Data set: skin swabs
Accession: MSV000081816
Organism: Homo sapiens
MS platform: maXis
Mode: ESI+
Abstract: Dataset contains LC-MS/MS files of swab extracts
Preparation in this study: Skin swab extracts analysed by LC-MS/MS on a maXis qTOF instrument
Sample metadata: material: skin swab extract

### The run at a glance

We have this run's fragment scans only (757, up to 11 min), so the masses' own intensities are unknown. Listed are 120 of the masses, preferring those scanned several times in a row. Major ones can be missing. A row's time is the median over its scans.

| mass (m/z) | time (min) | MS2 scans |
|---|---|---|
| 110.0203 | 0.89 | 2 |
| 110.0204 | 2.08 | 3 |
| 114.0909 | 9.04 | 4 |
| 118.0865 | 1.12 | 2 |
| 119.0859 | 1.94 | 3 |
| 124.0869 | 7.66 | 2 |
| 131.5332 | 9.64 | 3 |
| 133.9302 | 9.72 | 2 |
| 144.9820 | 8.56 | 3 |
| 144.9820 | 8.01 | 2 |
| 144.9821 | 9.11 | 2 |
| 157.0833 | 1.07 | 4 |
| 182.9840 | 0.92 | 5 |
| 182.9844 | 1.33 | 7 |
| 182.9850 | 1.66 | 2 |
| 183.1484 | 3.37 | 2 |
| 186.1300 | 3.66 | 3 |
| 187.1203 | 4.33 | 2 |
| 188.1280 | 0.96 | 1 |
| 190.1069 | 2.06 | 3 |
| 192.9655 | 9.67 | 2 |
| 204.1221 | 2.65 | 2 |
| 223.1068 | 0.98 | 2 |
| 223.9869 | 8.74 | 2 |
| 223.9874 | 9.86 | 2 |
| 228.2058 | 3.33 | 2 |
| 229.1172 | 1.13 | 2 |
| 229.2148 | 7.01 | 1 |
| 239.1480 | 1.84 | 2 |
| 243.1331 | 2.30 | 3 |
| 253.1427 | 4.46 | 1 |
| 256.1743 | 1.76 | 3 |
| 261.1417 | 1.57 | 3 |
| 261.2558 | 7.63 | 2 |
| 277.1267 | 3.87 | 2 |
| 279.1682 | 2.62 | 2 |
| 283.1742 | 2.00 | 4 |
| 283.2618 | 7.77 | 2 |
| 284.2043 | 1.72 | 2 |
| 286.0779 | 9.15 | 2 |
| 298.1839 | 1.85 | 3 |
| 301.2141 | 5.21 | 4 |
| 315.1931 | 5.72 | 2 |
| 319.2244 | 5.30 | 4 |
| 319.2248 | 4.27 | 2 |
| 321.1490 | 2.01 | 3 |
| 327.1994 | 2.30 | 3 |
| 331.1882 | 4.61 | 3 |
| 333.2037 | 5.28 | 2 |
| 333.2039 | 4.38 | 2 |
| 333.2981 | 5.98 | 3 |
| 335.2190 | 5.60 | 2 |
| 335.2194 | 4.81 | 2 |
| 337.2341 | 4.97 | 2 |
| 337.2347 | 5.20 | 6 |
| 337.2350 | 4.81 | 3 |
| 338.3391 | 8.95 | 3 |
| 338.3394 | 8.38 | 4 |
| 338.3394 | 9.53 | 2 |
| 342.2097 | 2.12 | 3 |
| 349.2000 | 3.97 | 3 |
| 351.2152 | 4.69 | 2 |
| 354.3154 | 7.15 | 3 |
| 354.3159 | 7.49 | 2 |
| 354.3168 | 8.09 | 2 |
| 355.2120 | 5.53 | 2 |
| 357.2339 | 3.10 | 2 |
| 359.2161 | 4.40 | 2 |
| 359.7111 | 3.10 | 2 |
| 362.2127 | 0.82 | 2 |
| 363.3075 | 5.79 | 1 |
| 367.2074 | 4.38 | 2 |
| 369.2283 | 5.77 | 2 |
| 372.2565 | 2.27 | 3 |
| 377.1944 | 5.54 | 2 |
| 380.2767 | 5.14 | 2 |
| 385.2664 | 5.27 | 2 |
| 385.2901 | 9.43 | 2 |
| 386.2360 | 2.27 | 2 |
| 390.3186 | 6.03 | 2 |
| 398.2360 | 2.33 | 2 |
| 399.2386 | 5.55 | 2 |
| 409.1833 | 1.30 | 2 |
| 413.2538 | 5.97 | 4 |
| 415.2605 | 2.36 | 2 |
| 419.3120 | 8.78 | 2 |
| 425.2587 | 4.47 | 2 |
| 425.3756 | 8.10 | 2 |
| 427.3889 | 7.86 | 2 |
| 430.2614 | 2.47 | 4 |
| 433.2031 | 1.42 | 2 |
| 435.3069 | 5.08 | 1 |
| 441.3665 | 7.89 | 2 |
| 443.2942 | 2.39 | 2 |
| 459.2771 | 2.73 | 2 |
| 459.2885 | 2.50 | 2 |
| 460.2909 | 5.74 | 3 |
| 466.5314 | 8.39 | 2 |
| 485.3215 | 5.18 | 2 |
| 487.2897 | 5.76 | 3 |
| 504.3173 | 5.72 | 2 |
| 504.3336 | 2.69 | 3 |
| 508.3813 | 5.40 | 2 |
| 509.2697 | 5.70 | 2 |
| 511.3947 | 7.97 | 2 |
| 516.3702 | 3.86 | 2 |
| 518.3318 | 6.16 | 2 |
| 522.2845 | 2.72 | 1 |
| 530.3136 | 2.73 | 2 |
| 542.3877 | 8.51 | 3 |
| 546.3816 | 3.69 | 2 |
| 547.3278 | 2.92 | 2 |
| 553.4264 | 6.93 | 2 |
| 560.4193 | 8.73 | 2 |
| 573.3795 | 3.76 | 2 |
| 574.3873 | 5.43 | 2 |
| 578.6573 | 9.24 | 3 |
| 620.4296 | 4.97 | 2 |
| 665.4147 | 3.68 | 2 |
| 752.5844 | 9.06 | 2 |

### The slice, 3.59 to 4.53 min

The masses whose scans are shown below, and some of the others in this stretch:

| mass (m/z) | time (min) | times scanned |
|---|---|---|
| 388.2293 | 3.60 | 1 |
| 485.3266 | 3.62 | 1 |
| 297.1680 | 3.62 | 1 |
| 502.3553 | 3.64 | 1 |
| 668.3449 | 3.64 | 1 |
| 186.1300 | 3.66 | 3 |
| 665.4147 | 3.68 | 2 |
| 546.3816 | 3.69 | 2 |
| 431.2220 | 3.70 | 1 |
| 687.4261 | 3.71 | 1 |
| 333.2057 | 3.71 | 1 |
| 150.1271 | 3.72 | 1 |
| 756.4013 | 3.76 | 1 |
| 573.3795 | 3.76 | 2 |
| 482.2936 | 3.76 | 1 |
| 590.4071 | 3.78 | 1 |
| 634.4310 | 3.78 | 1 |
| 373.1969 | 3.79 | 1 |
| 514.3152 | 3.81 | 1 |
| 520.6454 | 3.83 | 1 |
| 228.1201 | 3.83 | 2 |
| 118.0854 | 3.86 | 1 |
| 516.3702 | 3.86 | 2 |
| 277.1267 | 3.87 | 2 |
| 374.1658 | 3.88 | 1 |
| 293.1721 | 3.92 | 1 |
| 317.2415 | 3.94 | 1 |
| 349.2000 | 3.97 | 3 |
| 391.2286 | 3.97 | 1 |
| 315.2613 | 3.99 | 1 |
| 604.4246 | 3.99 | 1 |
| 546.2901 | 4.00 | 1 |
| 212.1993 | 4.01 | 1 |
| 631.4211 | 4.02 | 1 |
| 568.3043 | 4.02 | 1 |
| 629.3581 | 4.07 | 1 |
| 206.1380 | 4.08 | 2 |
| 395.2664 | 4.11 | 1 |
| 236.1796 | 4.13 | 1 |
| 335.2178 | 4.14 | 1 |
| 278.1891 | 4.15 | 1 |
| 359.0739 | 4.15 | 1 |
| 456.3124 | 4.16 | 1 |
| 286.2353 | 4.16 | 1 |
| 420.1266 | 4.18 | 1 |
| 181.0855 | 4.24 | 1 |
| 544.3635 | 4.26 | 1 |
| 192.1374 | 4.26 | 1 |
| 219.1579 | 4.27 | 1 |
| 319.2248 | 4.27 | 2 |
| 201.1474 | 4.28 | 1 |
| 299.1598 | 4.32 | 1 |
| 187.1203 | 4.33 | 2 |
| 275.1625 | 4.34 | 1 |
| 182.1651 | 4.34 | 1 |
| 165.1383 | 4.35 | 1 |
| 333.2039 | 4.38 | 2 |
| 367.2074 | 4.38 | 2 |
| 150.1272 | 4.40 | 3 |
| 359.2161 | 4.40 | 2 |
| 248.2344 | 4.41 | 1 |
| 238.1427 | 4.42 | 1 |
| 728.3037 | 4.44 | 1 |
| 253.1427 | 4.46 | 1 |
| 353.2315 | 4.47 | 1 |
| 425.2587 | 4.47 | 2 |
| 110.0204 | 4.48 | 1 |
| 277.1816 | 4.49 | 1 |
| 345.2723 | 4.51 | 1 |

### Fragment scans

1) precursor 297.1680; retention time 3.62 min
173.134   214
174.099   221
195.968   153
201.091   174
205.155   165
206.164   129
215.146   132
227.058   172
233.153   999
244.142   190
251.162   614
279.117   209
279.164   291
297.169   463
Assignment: Tentative composition C16H25O5+. Estimated probability 0.57.
Assigned peaks:
  m/z 173.134 C13H17+
  m/z 201.091 C13H13O2+
  m/z 233.153 C15H21O2+
  m/z 251.162 C15H23O3+
  m/z 297.169 C16H25O5+ precursor

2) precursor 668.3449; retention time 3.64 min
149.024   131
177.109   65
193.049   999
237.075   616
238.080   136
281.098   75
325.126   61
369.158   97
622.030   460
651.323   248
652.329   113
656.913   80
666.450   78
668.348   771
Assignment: Ion C30H54NO15+, likely [M+NH4]+ of C30H50O15; structure open. A better scan would help confirm this. Estimated probability 0.72.
Assigned peaks:
  m/z 149.024 C8H5O3+
  m/z 193.049 C10H9O4+
  m/z 237.075 C12H13O5+
  m/z 325.126 C16H21O7+
  m/z 651.323 C30H51O15+
  m/z 668.348 C30H54NO15+ precursor

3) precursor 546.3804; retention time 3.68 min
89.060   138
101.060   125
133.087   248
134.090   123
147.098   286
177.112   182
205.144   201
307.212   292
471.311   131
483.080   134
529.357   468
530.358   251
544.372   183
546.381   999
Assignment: Mass differences fit NH3 to 529.357. Fragments with one fitting formula: 89.060 C4H9O2+. No confident formula. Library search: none.

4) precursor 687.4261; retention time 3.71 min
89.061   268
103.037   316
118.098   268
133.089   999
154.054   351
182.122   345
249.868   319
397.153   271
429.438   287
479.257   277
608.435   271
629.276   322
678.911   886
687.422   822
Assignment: Fragments with one fitting formula: 118.098 C4H12N3O+, 103.037 C4H7O3+, 89.061 C4H9O2+. No confident formula. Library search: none.

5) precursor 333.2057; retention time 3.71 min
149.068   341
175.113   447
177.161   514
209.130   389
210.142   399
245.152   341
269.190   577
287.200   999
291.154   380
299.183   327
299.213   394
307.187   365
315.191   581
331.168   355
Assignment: Mass differences fit CH2O2 to 287.200, CH2O2 + H2O to 269.190. No confident formula. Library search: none.

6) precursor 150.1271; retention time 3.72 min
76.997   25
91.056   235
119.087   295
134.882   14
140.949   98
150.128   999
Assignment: Ion formula C10H16N+; adduct and structure open.

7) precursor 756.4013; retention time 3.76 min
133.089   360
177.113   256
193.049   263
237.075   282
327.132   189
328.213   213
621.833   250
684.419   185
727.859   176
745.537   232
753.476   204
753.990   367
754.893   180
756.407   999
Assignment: Tentative composition C34H62NO17+. A better scan would help confirm this. Estimated probability 0.67.
Assigned peaks:
  m/z 177.113 C8H17O4+
  m/z 193.049 C10H9O4+
  m/z 237.075 C12H13O5+
  m/z 328.213 C17H30NO5+
  m/z 684.419 C32H62NO14+
  m/z 756.407 C34H62NO17+ precursor

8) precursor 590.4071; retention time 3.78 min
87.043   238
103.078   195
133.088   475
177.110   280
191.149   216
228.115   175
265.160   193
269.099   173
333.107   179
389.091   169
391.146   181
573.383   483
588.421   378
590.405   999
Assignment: Mass differences fit NH3 to 573.383. Fragments with one fitting formula: 87.043 C4H7O2+. No confident formula. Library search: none.

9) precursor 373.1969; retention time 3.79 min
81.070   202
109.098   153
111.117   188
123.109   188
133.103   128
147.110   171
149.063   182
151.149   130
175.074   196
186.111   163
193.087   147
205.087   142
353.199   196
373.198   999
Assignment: Ion formula C20H30NaO5+; adduct and structure open. Another ion of the same compound would help confirm this. Estimated probability 0.92.
Assigned peaks:
  m/z 81.070 C6H9+
  m/z 111.117 C8H15+
  m/z 133.103 C10H13+
  m/z 151.149 C11H19+
  m/z 193.087 C11H13O3+
  m/z 205.087 C12H13O3+
  m/z 373.198 C20H30NaO5+ precursor

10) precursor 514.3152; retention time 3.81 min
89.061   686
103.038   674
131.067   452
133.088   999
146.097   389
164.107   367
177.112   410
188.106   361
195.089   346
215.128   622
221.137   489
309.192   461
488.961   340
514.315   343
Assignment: Tentative composition C23H48NO11+. A better scan would help confirm this. Estimated probability 0.72.
Assigned peaks:
  m/z 89.061 C4H9O2+
  m/z 103.038 C4H7O3+
  m/z 146.097 C10H12N+
  m/z 164.107 C10H14NO+
  m/z 177.112 C8H17O4+
  m/z 188.106 C12H14NO+
  m/z 215.128 C11H19O4+
  m/z 221.137 C10H21O5+
  m/z 309.192 C14H29O7+
  m/z 514.315 C23H48NO11+ precursor
Ranked candidates:
  0.13 C#CCOCCOCCOCCOCCOCCOCCOCCOCCOCCOCCO as [M+NH4]+
  0.03 CC(C)(C)OC(=O)NCCOCCOCCOCCOCCOCCOCCOCCOCCO as [M+H]+
  0.84 something else

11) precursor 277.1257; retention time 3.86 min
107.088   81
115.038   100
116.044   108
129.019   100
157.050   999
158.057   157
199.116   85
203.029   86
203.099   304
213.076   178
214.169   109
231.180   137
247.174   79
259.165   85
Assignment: Likely Triethyl citrate, CCOC(=O)CC(O)(CC(=O)OCC)C(=O)OCC or a close isomer (C12H20O7, [M+H]+). Estimated probability 0.88. Likely class: Carboxylic acids and derivatives.
Assigned peaks:
  m/z 115.038 C5H7O3+
  m/z 129.019 C5H5O4+
  m/z 157.050 C7H9O4+
  m/z 213.076 C10H13O5+
Ranked candidates for C12H20O7 [M+H]+:
  0.47 Triethyl citrate, CCOC(=O)CC(O)(CC(=O)OCC)C(=O)OCC
  0.53 something else

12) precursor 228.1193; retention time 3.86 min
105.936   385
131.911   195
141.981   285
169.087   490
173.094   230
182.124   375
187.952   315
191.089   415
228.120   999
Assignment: Tentative composition C9H19NNaO4+. Another ion of the same compound would help confirm this.

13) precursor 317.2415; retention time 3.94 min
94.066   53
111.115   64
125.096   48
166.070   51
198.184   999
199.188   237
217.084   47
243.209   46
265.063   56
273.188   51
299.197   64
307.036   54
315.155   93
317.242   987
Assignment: [M+H]+ of C16H32N2O4, probably 2-[2-(decanoylamino)ethyl-(2-hydroxyethyl)amino]acetic acid, CCCCCCCCCC(=O)NCCN(CCO)CC(=O)O. Estimated probability 0.71. Likely class: Carboxylic acids and derivatives. A better scan would help confirm this.
Assigned peaks:
  m/z 94.066 C6H8N+
  m/z 111.115 C8H15+
  m/z 125.096 C8H13O+
  m/z 198.184 C12H24NO+
  m/z 243.209 C13H27N2O2+
  m/z 317.242 C16H33N2O4+ precursor
Ranked candidates for C16H32N2O4 [M+H]+:
  0.71 2-[2-(decanoylamino)ethyl-(2-hydroxyethyl)amino]acetic acid, CCCCCCCCCC(=O)NCCN(CCO)CC(=O)O
  0.29 something else

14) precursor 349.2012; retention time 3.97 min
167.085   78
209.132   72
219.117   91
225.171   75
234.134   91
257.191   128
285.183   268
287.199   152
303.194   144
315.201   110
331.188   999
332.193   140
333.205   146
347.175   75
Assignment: Ion C20H29O5+, likely [M+H]+ of C20H28O5; structure open. Estimated probability 0.80.
Assigned peaks:
  m/z 167.085 C13H11+
  m/z 219.117 C17H15+
  m/z 257.191 C18H25O+
  m/z 285.183 C19H25O2+
  m/z 287.199 C19H27O2+
  m/z 303.194 C19H27O3+
  m/z 331.188 C20H27O4+

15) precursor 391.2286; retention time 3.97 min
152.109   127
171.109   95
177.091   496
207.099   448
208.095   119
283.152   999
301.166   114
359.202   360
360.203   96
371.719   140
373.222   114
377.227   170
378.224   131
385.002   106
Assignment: [M+H]+ of C15H30N6O6; best candidate, uncertain: Hexa(methoxymethyl)melamine, COCN(COC)c1nc(N(COC)COC)nc(N(COC)COC)n1. Estimated probability 0.60.
Assigned peaks:
  m/z 177.091 C11H13O2+
  m/z 208.095 C11H14NO3+
  m/z 359.202 C14H27N6O5+
  m/z 373.222 C15H29N6O5+
Ranked candidates for C15H30N6O6 [M+H]+:
  0.60 Hexa(methoxymethyl)melamine, COCN(COC)c1nc(N(COC)COC)nc(N(COC)COC)n1
  0.40 something else

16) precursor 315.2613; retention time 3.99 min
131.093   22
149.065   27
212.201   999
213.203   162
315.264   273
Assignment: [M+H]+ of C17H34N2O3; best candidate, uncertain: 2-[3-(decanoylamino)propyl-dimethylazaniumyl]acetate, CCCCCCCCCC(=O)NCCC[N+](C)(C)CC(=O)[O-]. A better scan would help confirm this. Estimated probability 0.56.
Assigned peaks:
  m/z 212.201 C13H26NO+
  m/z 315.264 C17H35N2O3+ precursor
Ranked candidates for C17H34N2O3 [M+H]+:
  0.56 2-[3-(decanoylamino)propyl-dimethylazaniumyl]acetate, CCCCCCCCCC(=O)NCCC[N+](C)(C)CC(=O)[O-]
  0.44 something else

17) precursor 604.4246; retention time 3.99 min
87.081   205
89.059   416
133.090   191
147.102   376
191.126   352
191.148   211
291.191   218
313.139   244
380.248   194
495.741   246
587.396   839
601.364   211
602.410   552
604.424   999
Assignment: Mass differences fit NH3 to 587.396. Fragments with one fitting formula: 89.059 C4H9O2+. No confident formula. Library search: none.

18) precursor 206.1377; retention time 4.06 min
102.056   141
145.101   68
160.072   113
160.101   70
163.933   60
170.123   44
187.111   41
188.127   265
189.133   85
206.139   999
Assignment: [M+H]+ of C9H19NO4; best candidate, uncertain: Dexpanthenol, CC(C)(CO)C(O)C(=O)NCCCO. Estimated probability 0.61.
Assigned peaks:
  m/z 102.056 C4H8NO2+
  m/z 188.127 C9H18NO3+
  m/z 206.139 C9H20NO4+ precursor
Ranked candidates for C9H19NO4 [M+H]+:
  0.61 Dexpanthenol, CC(C)(CO)C(O)C(=O)NCCCO
  0.04 2-propylazepane-3,4,5,6-tetrol, CCCC1NCC(O)C(O)C(O)C1O
  0.35 something else

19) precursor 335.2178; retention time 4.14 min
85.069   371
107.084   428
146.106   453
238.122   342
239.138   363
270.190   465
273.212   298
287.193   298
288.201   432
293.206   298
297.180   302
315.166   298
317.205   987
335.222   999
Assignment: Tentative composition C20H31O4+. A better scan would help confirm this. Much of the strong signal is not assigned to this ion.

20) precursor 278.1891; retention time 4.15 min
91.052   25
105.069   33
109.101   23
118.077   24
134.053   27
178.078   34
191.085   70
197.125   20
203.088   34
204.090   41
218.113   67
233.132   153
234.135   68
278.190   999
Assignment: Ion formula C20H24N+; adduct and structure open.

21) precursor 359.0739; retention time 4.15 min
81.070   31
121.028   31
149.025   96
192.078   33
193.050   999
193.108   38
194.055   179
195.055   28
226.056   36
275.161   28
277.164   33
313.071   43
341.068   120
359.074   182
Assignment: Ion C18H15O8+, likely [M+H]+ of C18H14O8; structure open. A better scan would help confirm this. Estimated probability 0.75.
Assigned peaks:
  m/z 193.050 C10H9O4+
  m/z 313.071 C17H13O6+
  m/z 341.068 C18H13O7+
  m/z 359.074 C18H15O8+ precursor
Ranked candidates for C18H14O8 [M+H]+:
  0.11 O=C(OCCOC(=O)c1ccc2c(c1)OCO2)c1ccc2c(c1)OCO2
  0.09 O=C(O)c1ccccc1C(=O)OCCOC(=O)c1ccccc1C(=O)O
  0.08 4-[2-(4-carboxybenzoyl)oxyethoxycarbonyl]benzoic acid, O=C(O)c1ccc(C(=O)OCCOC(=O)c2ccc(C(=O)O)cc2)cc1
  0.04 3-[2-(3-carboxybenzoyl)oxyethoxycarbonyl]benzoic acid, O=C(O)c1cccc(C(=O)OCCOC(=O)c2cccc(C(=O)O)c2)c1
  0.68 something else

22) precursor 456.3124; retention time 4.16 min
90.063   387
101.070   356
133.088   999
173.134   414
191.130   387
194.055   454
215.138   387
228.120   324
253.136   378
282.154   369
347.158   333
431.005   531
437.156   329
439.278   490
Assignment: Fragments with one fitting formula: 101.070 C4H9N2O+. No confident formula. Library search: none.

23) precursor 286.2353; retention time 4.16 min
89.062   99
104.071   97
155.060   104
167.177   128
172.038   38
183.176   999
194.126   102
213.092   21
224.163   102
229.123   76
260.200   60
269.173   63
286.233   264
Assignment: Fragments with one fitting formula: 167.177 C12H23+, 104.071 C4H10NO2+. No confident formula. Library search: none.

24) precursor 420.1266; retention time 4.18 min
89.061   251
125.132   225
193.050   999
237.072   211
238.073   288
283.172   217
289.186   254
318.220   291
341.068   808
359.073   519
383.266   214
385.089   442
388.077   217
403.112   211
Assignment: Ion formula C20H22NO9+; adduct and structure open. A better scan would help confirm this. Estimated probability 0.92.
Assigned peaks:
  m/z 89.061 C4H9O2+
  m/z 193.050 C10H9O4+
  m/z 238.073 C11H12NO5+
  m/z 341.068 C18H13O7+
  m/z 359.073 C18H15O8+
  m/z 385.089 C20H17O8+

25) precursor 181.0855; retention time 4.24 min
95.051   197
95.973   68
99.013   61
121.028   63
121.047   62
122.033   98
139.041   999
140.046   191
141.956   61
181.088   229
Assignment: [M+H]+ of C10H12O3; best candidate, uncertain: Propylparaben, CCCOC(=O)c1ccc(O)cc1. Estimated probability 0.55.
Assigned peaks:
  m/z 95.051 C6H7O+
  m/z 121.028 C7H5O2+
  m/z 139.041 C7H7O3+
Ranked candidates for C10H12O3 [M+H]+:
  0.55 Propylparaben, CCCOC(=O)c1ccc(O)cc1
  0.33 Isopropylparaben, CC(C)OC(=O)c1ccc(O)cc1
  0.03 4-Isopropoxybenzoic acid, CC(C)Oc1ccc(C(=O)O)cc1
  0.09 something else

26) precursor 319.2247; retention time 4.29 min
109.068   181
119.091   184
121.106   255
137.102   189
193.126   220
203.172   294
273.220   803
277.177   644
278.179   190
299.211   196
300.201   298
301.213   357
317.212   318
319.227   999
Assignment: Tentative composition C20H31O3+. Much of the strong signal is not assigned to this ion.

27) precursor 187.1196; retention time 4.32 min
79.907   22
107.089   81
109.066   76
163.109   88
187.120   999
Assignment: Tentative composition C10H16N2Na+. Another ion of the same compound would help confirm this.

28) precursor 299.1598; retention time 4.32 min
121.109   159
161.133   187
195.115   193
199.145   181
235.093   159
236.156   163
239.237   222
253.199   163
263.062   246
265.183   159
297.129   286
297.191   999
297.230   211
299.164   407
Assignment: Ion formula C17H24NaO3+; adduct and structure open. Another ion of the same compound would help confirm this. Much of the strong signal is not assigned to this ion.

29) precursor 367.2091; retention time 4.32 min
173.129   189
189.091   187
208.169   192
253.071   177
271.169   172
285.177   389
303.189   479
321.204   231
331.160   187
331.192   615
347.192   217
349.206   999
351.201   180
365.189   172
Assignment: Tentative composition C20H31O6+. A better scan would help confirm this. Much of the strong signal is not assigned to this ion.

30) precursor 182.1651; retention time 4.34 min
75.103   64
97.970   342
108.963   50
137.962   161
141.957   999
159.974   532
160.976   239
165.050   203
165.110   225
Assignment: Tentative composition C10H20N3+. Another ion of the same compound would help confirm this. Much of the strong signal is not assigned to this ion.

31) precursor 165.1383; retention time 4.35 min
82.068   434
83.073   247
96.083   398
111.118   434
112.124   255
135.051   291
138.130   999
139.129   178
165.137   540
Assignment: Tentative composition C10H17N2+. A better scan would help confirm this. Much of the strong signal is not assigned to this ion.

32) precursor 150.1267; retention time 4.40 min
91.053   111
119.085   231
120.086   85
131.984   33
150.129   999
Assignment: Ion formula C10H16N+; adduct and structure open. Estimated probability 0.92. Likely class: Benzene and substituted derivatives.
Assigned peaks:
  m/z 91.053 C7H7+
  m/z 119.085 C9H11+
  m/z 150.129 C10H16N+ precursor

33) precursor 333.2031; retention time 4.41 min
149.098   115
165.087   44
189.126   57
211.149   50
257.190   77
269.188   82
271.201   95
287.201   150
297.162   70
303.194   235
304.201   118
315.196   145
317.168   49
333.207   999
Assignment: Tentative composition C20H29O4+. Estimated probability 0.59.
Assigned peaks:
  m/z 189.126 C13H17O+
  m/z 211.149 C16H19+
  m/z 257.190 C18H25O+
  m/z 269.188 C19H25O+
  m/z 287.201 C19H27O2+
  m/z 303.194 C19H27O3+
  m/z 315.196 C20H27O3+
  m/z 333.207 C20H29O4+ precursor

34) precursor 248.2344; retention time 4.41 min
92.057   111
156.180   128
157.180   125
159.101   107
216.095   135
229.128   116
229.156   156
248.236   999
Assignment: Tentative composition C17H30N+. A better scan would help confirm this.

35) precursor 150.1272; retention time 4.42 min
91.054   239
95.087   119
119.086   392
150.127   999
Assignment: Ion formula C10H16N+; adduct and structure open. Estimated probability 1.00.
Assigned peaks:
  m/z 91.054 C7H7+
  m/z 95.087 C7H11+
  m/z 119.086 C9H11+
  m/z 150.127 C10H16N+ precursor

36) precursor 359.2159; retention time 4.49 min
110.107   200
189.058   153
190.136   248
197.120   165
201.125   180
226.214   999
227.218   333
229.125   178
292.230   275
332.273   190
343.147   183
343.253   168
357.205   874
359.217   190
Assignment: Tentative composition C20H32NaO4+. Another ion of the same compound would help confirm this.

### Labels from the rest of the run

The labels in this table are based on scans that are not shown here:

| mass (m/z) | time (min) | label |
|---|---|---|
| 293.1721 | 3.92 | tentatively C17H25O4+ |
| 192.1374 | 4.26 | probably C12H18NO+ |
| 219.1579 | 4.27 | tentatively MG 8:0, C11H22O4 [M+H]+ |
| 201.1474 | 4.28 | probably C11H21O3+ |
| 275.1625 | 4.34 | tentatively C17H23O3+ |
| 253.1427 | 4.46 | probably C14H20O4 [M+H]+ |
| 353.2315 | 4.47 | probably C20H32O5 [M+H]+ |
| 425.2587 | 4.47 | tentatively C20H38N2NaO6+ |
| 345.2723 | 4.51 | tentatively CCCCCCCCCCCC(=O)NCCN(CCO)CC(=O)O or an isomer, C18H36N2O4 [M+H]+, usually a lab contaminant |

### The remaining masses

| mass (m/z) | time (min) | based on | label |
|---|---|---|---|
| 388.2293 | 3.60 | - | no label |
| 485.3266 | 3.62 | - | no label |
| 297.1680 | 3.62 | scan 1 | tentatively C16H25O5+ |
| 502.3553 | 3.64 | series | likely an ethoxylated polymer, in a series 44.026 Da apart in neutral mass |
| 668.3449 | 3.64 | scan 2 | probably C30H50O15 [M+NH4]+ |
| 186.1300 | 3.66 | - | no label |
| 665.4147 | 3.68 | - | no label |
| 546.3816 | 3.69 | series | likely an ethoxylated polymer, in a series 44.026 Da apart in neutral mass |
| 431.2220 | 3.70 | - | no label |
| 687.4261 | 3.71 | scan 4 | no label |
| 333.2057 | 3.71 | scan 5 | no label |
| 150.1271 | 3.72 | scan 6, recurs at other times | probably C10H16N+ (perhaps background, or a peak's tail) |
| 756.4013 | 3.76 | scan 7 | tentatively C34H62NO17+ |
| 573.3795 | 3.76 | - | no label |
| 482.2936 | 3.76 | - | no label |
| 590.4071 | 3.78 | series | likely an ethoxylated polymer, in a series 44.026 Da apart in neutral mass |
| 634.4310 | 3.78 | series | likely an ethoxylated polymer, in a series 44.026 Da apart in neutral mass |
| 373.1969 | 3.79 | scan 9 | probably C20H30NaO5+ |
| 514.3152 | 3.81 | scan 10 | tentatively C23H48NO11+ |
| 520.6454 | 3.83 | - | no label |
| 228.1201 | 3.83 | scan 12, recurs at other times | tentatively C9H19NNaO4+ (perhaps background, or a peak's tail) |
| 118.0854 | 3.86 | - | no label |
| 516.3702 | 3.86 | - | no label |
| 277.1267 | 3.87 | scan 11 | likely Triethyl citrate or an isomer, C12H20O7 [M+H]+, usually a lab contaminant |
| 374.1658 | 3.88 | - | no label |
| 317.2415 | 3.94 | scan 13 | likely 2-[2-(decanoylamino)ethyl-(2-hydroxyethyl)amino]acetic acid, C16H32N2O4 [M+H]+, usually a lab contaminant |
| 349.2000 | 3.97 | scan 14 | probably C20H28O5 [M+H]+ |
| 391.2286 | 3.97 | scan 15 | tentatively Hexa(methoxymethyl)melamine, C15H30N6O6 [M+H]+, usually a lab contaminant |
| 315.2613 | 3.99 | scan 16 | tentatively 2-[3-(decanoylamino)propyl-dimethylazaniumyl]acetate, C17H34N2O3 [M+H]+, usually a lab contaminant |
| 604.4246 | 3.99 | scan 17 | no label |
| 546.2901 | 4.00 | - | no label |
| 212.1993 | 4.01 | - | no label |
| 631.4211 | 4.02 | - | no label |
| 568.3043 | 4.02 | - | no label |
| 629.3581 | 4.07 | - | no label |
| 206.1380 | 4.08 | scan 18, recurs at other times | tentatively Dexpanthenol, C9H19NO4 [M+H]+ (perhaps background, or a peak's tail) |
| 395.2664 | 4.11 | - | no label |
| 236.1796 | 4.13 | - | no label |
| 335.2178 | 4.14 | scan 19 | tentatively C20H31O4+ (the spectrum may be mixed) |
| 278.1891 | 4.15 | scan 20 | probably C20H24N+ |
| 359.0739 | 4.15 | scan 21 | probably C18H14O8 [M+H]+ |
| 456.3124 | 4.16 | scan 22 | no label |
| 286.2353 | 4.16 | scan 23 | no label |
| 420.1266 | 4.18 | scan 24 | probably C20H22NO9+ |
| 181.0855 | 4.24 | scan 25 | tentatively Propylparaben, C10H12O3 [M+H]+ |
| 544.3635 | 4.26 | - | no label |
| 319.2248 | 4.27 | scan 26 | tentatively C20H31O3+ (the spectrum may be mixed) |
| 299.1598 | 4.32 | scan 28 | probably C17H24NaO3+ (the spectrum may be mixed) |
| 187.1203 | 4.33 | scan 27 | tentatively C10H16N2Na+ |
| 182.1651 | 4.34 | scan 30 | tentatively C10H20N3+ (the spectrum may be mixed) |
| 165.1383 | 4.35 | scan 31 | tentatively C10H17N2+ (the spectrum may be mixed) |
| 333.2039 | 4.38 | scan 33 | tentatively C20H29O4+ |
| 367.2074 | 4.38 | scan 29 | tentatively C20H31O6+ (the spectrum may be mixed) |
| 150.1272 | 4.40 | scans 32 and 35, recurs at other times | C10H16N+ (perhaps background, or a peak's tail) |
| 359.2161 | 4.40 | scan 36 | tentatively C20H32NaO4+ |
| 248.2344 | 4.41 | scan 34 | tentatively C17H30N+ |
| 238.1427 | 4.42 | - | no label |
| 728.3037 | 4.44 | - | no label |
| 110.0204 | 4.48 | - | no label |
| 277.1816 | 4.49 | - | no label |